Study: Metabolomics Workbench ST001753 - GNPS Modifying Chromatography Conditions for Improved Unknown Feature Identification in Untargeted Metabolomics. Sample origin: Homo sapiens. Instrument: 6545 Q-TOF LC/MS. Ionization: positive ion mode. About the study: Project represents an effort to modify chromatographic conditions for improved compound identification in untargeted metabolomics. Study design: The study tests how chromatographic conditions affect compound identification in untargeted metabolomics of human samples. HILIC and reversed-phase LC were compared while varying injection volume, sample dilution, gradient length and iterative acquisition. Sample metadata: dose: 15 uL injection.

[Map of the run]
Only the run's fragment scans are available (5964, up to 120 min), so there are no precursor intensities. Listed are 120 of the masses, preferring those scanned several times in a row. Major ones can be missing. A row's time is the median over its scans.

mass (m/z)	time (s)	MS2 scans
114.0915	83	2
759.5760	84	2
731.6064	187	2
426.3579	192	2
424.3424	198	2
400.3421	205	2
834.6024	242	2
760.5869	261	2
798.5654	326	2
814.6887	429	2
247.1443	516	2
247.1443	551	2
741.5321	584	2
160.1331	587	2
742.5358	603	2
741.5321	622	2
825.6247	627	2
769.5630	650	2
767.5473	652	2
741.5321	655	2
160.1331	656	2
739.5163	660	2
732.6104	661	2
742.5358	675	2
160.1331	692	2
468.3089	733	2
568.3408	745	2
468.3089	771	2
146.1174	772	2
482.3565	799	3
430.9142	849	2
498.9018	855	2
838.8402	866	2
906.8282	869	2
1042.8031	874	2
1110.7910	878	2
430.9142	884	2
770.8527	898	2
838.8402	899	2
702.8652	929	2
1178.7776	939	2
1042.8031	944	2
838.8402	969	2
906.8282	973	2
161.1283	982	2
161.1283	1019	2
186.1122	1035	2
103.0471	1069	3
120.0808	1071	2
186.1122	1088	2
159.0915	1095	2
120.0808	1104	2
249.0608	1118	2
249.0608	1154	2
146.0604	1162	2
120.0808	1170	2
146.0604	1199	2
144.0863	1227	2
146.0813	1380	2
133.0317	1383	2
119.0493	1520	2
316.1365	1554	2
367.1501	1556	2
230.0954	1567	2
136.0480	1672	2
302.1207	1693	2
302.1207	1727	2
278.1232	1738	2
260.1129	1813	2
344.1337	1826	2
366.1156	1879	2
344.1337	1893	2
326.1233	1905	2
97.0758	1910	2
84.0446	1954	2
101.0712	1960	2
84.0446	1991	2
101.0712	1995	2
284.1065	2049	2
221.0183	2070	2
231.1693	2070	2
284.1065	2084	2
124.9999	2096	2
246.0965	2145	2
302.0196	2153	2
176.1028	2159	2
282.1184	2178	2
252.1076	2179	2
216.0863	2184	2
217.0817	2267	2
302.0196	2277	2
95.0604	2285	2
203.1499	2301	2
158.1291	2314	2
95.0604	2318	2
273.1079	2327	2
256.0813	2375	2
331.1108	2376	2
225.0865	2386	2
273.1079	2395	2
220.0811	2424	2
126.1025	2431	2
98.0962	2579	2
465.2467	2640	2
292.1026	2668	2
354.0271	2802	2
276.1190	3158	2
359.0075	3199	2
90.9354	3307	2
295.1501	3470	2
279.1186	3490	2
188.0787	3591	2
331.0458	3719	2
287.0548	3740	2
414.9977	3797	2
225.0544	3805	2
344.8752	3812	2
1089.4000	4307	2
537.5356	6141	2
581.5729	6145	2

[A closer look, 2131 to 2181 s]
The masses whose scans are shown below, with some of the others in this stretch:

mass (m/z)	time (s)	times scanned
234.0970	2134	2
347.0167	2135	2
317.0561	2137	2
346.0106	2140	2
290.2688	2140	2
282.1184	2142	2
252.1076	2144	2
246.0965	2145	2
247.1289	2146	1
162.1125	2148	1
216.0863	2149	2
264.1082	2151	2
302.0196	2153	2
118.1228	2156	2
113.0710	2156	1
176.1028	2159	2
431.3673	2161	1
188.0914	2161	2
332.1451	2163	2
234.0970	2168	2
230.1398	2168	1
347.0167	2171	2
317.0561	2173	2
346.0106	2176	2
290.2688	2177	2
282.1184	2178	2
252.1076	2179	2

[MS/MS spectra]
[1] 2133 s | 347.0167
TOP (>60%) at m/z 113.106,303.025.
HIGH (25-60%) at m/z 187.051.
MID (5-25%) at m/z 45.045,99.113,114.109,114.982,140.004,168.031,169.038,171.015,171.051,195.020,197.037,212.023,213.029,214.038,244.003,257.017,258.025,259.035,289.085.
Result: [M+H]+ of C12H6ClF3N4O3; probably O=C(O)c1cnn(-c2nc3cc(OC(F)(F)F)c(Cl)cc3[nH]2)c1 or a near isomer. (p = 0.75).
Ranked candidates for C12H6ClF3N4O3 [M+H]+:
  O=C(O)c1cnn(-c2nc3cc(OC(F)(F)F)c(Cl)cc3[nH]2)c1: 0.43
  not listed: 0.57
Peak formulas, by exact mass:
  303.025 C11H7ClF3N4O+ loss of CO2
  258.025 C10H7ClF2N3O+ loss of C2FNO2
  257.017 C10H4F3N2O3+ loss of C2H3ClN2
  212.023 C8H7ClN3O2+
  197.037 C8H6FN2O3+
  195.020 C8H4FN2O3+
  187.051 C10H7N2O2+
  171.051 C5H7N4O3+
  168.031 C7H7ClN3+
  114.982 C4FO3+

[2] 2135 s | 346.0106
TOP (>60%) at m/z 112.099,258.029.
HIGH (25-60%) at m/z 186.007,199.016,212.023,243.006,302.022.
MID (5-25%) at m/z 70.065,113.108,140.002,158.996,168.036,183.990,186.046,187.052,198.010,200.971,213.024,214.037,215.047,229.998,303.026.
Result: Small ions: 113.108 C6H13N2+, 70.065 C4H8N+.

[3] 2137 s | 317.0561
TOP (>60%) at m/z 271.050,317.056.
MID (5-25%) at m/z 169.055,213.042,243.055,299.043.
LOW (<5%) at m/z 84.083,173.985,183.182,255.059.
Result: Losses from the precursor: CH2O2 to 271.050, C2H2O3 to 243.055. Tentative formulas, best first: C10H13N4O6S+ 0.15; C13H14N2NaO4S+ 0.09.

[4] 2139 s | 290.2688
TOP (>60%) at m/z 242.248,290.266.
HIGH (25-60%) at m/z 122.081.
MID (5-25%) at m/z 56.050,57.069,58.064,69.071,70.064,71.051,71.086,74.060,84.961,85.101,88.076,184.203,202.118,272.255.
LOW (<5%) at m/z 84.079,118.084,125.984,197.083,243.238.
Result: Tentative formulas, best first: C16H36NO3+ 0.88. If C16H36NO3+: assigned ions: 242.248 C15H32NO+, 122.081 C4H12NO3+, 88.076 C4H10NO+, 85.101 C6H13+, 74.060 C3H8NO+, 71.086 C5H11+, 69.071 C5H9+, 58.064 C3H8N+, 57.069 C4H9+, 56.050 C3H6N+.

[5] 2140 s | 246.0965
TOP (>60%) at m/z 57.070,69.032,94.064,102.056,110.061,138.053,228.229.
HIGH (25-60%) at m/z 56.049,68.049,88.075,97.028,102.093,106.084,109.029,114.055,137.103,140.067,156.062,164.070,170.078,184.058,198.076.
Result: Best ion formula, uncertain: C10H16NO6+. A better scan would help confirm this.

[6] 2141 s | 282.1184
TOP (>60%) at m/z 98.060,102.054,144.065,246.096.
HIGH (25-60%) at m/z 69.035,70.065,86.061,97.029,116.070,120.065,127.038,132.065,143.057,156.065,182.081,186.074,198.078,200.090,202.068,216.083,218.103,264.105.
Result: Likely formula C10H19NO8 ([M+H]+, ion C10H20NO8+). (p = 0.95).
Ranked candidates for C10H19NO8 [M+H]+:
  CC(O)C(NCC1(O)OCC(O)C(O)C1O)C(=O)O: 0.09
  CC(O)C(NCC(=O)C(O)C(O)C(O)CO)C(=O)O: 0.06
  CC(O)C(NC(C=O)C(O)C(O)C(O)CO)C(=O)O (in silico): 0.06
  N-(1-Deoxy-1-fructosyl)threonine, CC(O)C(NCC1(O)OC(CO)C(O)C1O)C(=O)O: 0.04
  not listed: 0.75
Peak formulas, by exact mass:
  246.096 C10H16NO6+ loss of 2 H2O
  218.103 C9H16NO5+ loss of CH2O2 + H2O
  182.081 C9H12NO3+
  156.065 C7H10NO3+
  144.065 C6H10NO3+
  132.065 C5H10NO3+
  120.065 C4H10NO3+
  116.070 C5H10NO2+
  102.054 C4H8NO2+
  98.060 C5H8NO+
  97.029 C5H5O2+
  86.061 C4H8NO+
  70.065 C4H8N+

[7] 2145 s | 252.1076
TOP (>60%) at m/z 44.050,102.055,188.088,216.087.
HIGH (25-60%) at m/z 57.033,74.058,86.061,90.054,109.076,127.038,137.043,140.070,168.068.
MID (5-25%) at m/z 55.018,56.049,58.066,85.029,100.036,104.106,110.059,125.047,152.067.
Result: Likely formula C9H17NO7 ([M+H]+, ion C9H18NO7+). (p = 0.95). Likely class: Carboxylic acids and derivatives.
Peak formulas, by exact mass:
  216.087 C9H14NO5+ loss of 2 H2O
  140.070 C7H10NO2+
  137.043 C4H9O5+
  127.038 C6H7O3+
  125.047 C6H7NO2+•
  110.059 C6H8NO+
  104.106 C5H14NO+
  102.055 C4H8NO2+
  86.061 C4H8NO+
  85.029 C4H5O2+
  57.033 C3H5O+
  56.049 C3H6N+
  55.018 C3H3O+
  44.050 C2H6N+

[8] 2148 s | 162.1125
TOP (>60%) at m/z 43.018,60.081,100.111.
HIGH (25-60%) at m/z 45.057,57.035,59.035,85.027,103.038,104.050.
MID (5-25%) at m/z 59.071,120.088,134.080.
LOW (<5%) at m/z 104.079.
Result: Losses from the precursor: C3H9N to 103.038. Small ions: 100.111 C6H14N+, 60.081 C3H10N+, 43.018 C2H3O+. Tentative formulas, best first: C7H16NO3+ 0.47. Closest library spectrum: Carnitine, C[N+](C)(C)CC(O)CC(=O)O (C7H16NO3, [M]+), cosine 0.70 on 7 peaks; too weak to name it.

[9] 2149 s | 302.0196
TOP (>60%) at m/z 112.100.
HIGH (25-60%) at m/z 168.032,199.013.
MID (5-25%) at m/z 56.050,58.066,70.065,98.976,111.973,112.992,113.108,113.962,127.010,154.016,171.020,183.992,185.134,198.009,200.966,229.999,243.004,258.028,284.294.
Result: Small ions: 70.065 C4H8N+, 58.066 C3H8N+, 56.050 C3H6N+.

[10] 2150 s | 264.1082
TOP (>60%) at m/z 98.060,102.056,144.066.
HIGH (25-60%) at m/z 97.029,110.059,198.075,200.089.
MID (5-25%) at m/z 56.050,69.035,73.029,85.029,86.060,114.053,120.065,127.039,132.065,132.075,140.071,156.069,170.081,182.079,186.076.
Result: Ion formula C10H18NO7+; adduct and structure open. (p = 0.98).
Peak formulas, by exact mass:
  198.075 C9H12NO4+
  186.076 C8H12NO4+ loss of C2H6O3
  170.081 C8H12NO3+ loss of C2H6O4
  144.066 C6H10NO3+
  140.071 C7H10NO2+
  132.065 C5H10NO3+
  127.039 C6H7O3+
  120.065 C4H10NO3+
  102.056 C4H8NO2+
  98.060 C5H8NO+
  97.029 C5H5O2+
  86.060 C4H8NO+
  85.029 C4H5O2+
  73.029 C3H5O2+
  56.050 C3H6N+

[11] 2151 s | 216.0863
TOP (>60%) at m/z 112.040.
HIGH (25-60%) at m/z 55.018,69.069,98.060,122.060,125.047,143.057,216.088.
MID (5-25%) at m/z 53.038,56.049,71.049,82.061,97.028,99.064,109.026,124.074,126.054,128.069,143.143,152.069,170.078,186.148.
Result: Elutes with scan 7, and the two masses fit one molecule, C9H17NO7, as [M+H]+ there and [M+H-2H2O]+ here. So this ion is probably C9H14NO5+.
Peak formulas, by exact mass:
  216.088 precursor
  125.047 C6H7NO2+•
  122.060 C7H8NO+ loss of C2H6O4
  98.060 C5H8NO+
  97.028 C5H5O2+
  71.049 C4H7O+
  69.069 C5H9+
  56.049 C3H6N+
  55.018 C3H3O+
  53.038 C4H5+

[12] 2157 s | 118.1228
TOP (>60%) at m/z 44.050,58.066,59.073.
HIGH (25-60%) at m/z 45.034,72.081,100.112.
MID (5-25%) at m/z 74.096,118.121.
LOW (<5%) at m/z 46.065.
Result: [M+H]+ of C6H15NO, probably N,N-Diethylethanolamine, CCN(CC)CCO. (p = 0.80). Likely class: Organonitrogen compounds.
Ranked candidates for C6H15NO [M+H]+:
  N,N-Diethylethanolamine, CCN(CC)CCO: 0.80
  not listed: 0.20
Peak formulas, by exact mass:
  118.121 precursor
  100.112 C6H14N+ loss of H2O
  74.096 C4H12N+ loss of C2H4O
  72.081 C4H10N+ loss of C2H6O
  58.066 C3H8N+ loss of C3H8O
  46.065 C2H8N+ loss of C4H8O
  45.034 C2H5O+ loss of C4H11N
  44.050 C2H6N+ loss of C4H10O

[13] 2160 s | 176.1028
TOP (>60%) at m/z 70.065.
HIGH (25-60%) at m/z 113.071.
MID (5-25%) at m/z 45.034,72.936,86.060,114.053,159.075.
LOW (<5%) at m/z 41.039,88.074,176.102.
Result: Level 2: Citrulline | C6H13N3O3 | [M+H]+ | N=C(O)NCCCC(N)C(=O)O. Compound class: Organic acids and derivatives / Carboxylic acids and derivatives.
Peak formulas, by exact mass:
  176.102 precursor
  159.075 C6H11N2O3+ loss of NH3
  113.071 C5H9N2O+ loss of CH5NO2
  86.060 C4H8NO+ loss of C2H6N2O2
  70.065 C4H8N+

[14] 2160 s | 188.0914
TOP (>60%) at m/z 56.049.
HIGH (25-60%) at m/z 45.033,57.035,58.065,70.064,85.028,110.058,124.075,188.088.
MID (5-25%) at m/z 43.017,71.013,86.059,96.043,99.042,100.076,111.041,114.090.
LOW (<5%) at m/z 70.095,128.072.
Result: Likely formula C8H13NO4 ([M+H]+, ion C8H14NO4+). (p = 0.81).
Ranked candidates:
  CC1C(=O)N2CC(O)C(CO)OC12 as [M+H]+: 0.11
  2-(2,8-dioxa-5-azaspiro[3.5]nonan-7-yl)acetic acid, O=C(O)CC1CNC2(COC2)CO1 as [M+H]+: 0.07
  CC(=O)NC(C(O)C=O)C(O)C(C)O as [M+H-H2O]+: 0.06
  not listed: 0.76
Peak formulas, by exact mass:
  124.075 C7H10NO+ loss of CH2O2 + H2O
  100.076 C5H10NO+ loss of C3H4O3
  96.043 C5H6NO+ loss of C3H8O3
  86.059 C4H8NO+
  85.028 C4H5O2+
  71.013 C3H3O2+
  70.064 C4H8N+
  58.065 C3H8N+
  56.049 C3H6N+
  45.033 C2H5O+
  43.017 C2H3O+

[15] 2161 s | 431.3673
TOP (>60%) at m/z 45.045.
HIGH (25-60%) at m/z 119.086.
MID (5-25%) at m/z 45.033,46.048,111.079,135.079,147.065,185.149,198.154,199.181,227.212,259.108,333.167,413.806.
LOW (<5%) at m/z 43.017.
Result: Small ions: 119.086 C9H11+, 45.033 C2H5O+.

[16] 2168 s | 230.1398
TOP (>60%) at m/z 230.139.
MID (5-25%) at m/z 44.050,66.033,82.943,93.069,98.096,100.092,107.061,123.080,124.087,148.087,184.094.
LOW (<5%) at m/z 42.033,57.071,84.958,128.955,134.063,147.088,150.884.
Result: Ion formula C12H16N5+; adduct and structure open. (p = 0.92). Likely class: Diazines. A better scan would help confirm this.
Peak formulas, by exact mass:
  230.139 precursor
  148.087 C8H10N3+ loss of C4H6N2
  124.087 C6H10N3+
  123.080 C6H9N3+•
  107.061 C6H7N2+
  98.096 C6H12N+
  66.033 C4H4N+
  44.050 C2H6N+
  42.033 C2H4N+

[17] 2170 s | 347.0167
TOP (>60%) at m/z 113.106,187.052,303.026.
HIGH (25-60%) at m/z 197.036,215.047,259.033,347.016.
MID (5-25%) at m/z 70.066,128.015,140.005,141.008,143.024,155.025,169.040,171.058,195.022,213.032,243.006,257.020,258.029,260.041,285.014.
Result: Losses from the precursor: CO2 to 303.026. Small ions: 113.106 C6H13N2+, 70.066 C4H8N+. Tentative formulas, best first: C9H17KN4O2PS2+ 0.11.

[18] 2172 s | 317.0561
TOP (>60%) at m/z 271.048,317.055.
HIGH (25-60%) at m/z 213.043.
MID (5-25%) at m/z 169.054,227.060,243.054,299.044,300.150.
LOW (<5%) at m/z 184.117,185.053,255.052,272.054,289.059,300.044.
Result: Losses from the precursor: H2O to 299.044. Tentative formulas, best first: C10H13N4O6S+ 0.15.

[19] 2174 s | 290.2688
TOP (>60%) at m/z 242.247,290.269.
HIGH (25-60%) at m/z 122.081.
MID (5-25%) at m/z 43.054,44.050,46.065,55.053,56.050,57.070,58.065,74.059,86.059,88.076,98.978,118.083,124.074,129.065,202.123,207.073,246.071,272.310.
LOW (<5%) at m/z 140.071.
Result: [M+H]+ of C16H35NO3; a weak lead is N,N-bis(2-hydroxyethyl)dodecan-1-amine oxide, CCCCCCCCCCCC[N+]([O-])(CCO)CCO or something close to it. (p = 0.50). Likely class: Organonitrogen compounds.
Ranked candidates for C16H35NO3 [M+H]+:
  N,N-bis(2-hydroxyethyl)dodecan-1-amine oxide, CCCCCCCCCCCC[N+]([O-])(CCO)CCO: 0.29
  not listed: 0.71
Peak formulas, by exact mass:
  290.269 precursor
  242.247 C15H32NO+ loss of CH4O2
  122.081 C4H12NO3+
  88.076 C4H10NO+
  86.059 C4H8NO+
  74.059 C3H8NO+
  58.065 C3H8N+
  57.070 C4H9+
  56.050 C3H6N+
  55.053 C4H7+
  46.065 C2H8N+
  44.050 C2H6N+
  43.054 C3H7+

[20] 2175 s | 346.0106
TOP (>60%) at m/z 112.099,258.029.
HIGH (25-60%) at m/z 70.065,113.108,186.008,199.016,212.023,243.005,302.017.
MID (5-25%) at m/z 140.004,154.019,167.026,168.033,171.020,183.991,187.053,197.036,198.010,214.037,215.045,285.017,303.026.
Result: Small ions: 113.108 C6H13N2+, 70.065 C4H8N+.

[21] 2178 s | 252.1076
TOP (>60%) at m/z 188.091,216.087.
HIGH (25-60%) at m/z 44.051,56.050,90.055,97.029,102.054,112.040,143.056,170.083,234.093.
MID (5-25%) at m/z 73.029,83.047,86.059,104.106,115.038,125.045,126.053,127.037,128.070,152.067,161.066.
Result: Likely formula C9H17NO7 ([M+H]+, ion C9H18NO7+). (p = 0.93). Likely class: Carboxylic acids and derivatives. A better scan would help confirm this.
Ranked candidates for C9H17NO7 [M+H]+:
  N-(1-Deoxy-1-fructosyl)alanine, CC(NCC1(O)OC(CO)C(O)C1O)C(=O)O: 0.06
  N-(1-deoxy-fructopyranos-1-yl)-alanine betaine, CC(NCC1(O)OCC(O)C(O)C1O)C(=O)O: 0.04
  not listed: 0.90
Peak formulas, by exact mass:
  216.087 C9H14NO5+ loss of 2 H2O
  188.091 C8H14NO4+ loss of CH2O2 + H2O
  128.070 C6H10NO2+
  125.045 C3H9O5+
  112.040 C5H6NO2+
  104.106 C5H14NO+
  97.029 C5H5O2+
  90.055 C3H8NO2+
  56.050 C3H6N+

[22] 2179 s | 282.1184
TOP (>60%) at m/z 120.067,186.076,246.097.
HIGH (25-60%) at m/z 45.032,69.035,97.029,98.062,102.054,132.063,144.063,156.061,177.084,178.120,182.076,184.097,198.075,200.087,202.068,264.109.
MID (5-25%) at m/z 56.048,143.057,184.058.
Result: Ion formula C10H20NO8+; adduct and structure open. A better scan would help confirm this. (p = 0.94).
Peak formulas, by exact mass:
  264.109 C10H18NO7+ loss of H2O
  246.097 C10H16NO6+ loss of 2 H2O
  198.075 C9H12NO4+
  186.076 C8H12NO4+
  184.097 C9H14NO3+
  102.054 C4H8NO2+
  97.029 C5H5O2+
  56.048 C3H6N+
  45.032 C2H5O+

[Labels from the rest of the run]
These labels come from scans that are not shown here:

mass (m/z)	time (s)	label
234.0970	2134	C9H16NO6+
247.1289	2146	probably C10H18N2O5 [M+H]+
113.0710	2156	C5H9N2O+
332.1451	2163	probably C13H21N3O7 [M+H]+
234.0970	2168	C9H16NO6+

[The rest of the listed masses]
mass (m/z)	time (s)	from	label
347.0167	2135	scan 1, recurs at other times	likely O=C(O)c1cnn(-c2nc3cc(OC(F)(F)F)c(Cl)cc3[nH]2)c1 or an isomer, C12H6ClF3N4O3 [M+H]+ (perhaps background, or a peak's tail)
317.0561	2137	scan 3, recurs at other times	unknown (perhaps background, or a peak's tail)
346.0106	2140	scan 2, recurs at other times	unknown (perhaps background, or a peak's tail)
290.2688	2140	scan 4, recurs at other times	unknown (perhaps background, or a peak's tail)
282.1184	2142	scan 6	probably C10H19NO8 [M+H]+
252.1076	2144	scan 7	probably C9H17NO7 [M+H]+
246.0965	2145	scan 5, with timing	probably [M+H-2H2O]+ of the molecule that gives 282.1184 (C10H19NO8)
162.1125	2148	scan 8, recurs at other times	unknown (perhaps background, or a peak's tail)
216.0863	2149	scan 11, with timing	probably [M+H-2H2O]+ of the molecule that gives 252.1076 (C9H17NO7)
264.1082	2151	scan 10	C10H18NO7+
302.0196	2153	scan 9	unknown
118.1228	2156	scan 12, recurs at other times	likely N,N-Diethylethanolamine, C6H15NO [M+H]+, usually a lab contaminant (perhaps background, or a peak's tail)
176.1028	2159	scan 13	putatively Citrulline, C6H13N3O3 [M+H]+
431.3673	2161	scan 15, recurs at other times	unknown (perhaps background, or a peak's tail)
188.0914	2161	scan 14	probably C8H13NO4 [M+H]+
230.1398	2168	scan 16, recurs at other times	probably C12H16N5+ (perhaps background, or a peak's tail)
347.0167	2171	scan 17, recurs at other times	unknown (perhaps background, or a peak's tail)
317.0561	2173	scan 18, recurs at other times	unknown (perhaps background, or a peak's tail)
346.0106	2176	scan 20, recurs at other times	unknown (perhaps background, or a peak's tail)
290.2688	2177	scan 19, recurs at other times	tentatively N,N-bis(2-hydroxyethyl)dodecan-1-amine oxide or an isomer, C16H35NO3 [M+H]+, usually a lab contaminant (perhaps background, or a peak's tail)
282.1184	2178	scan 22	probably C10H20NO8+
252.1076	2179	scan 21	probably C9H17NO7 [M+H]+

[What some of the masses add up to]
- At 2142 s, 2 masses probably come from one molecule, C10H19NO8: 282.1184 [M+H]+ and 246.0965 [M+H-2H2O]+.
- At 2144 s, 2 masses probably come from one molecule, C9H17NO7: 252.1076 [M+H]+ and 216.0863 [M+H-2H2O]+.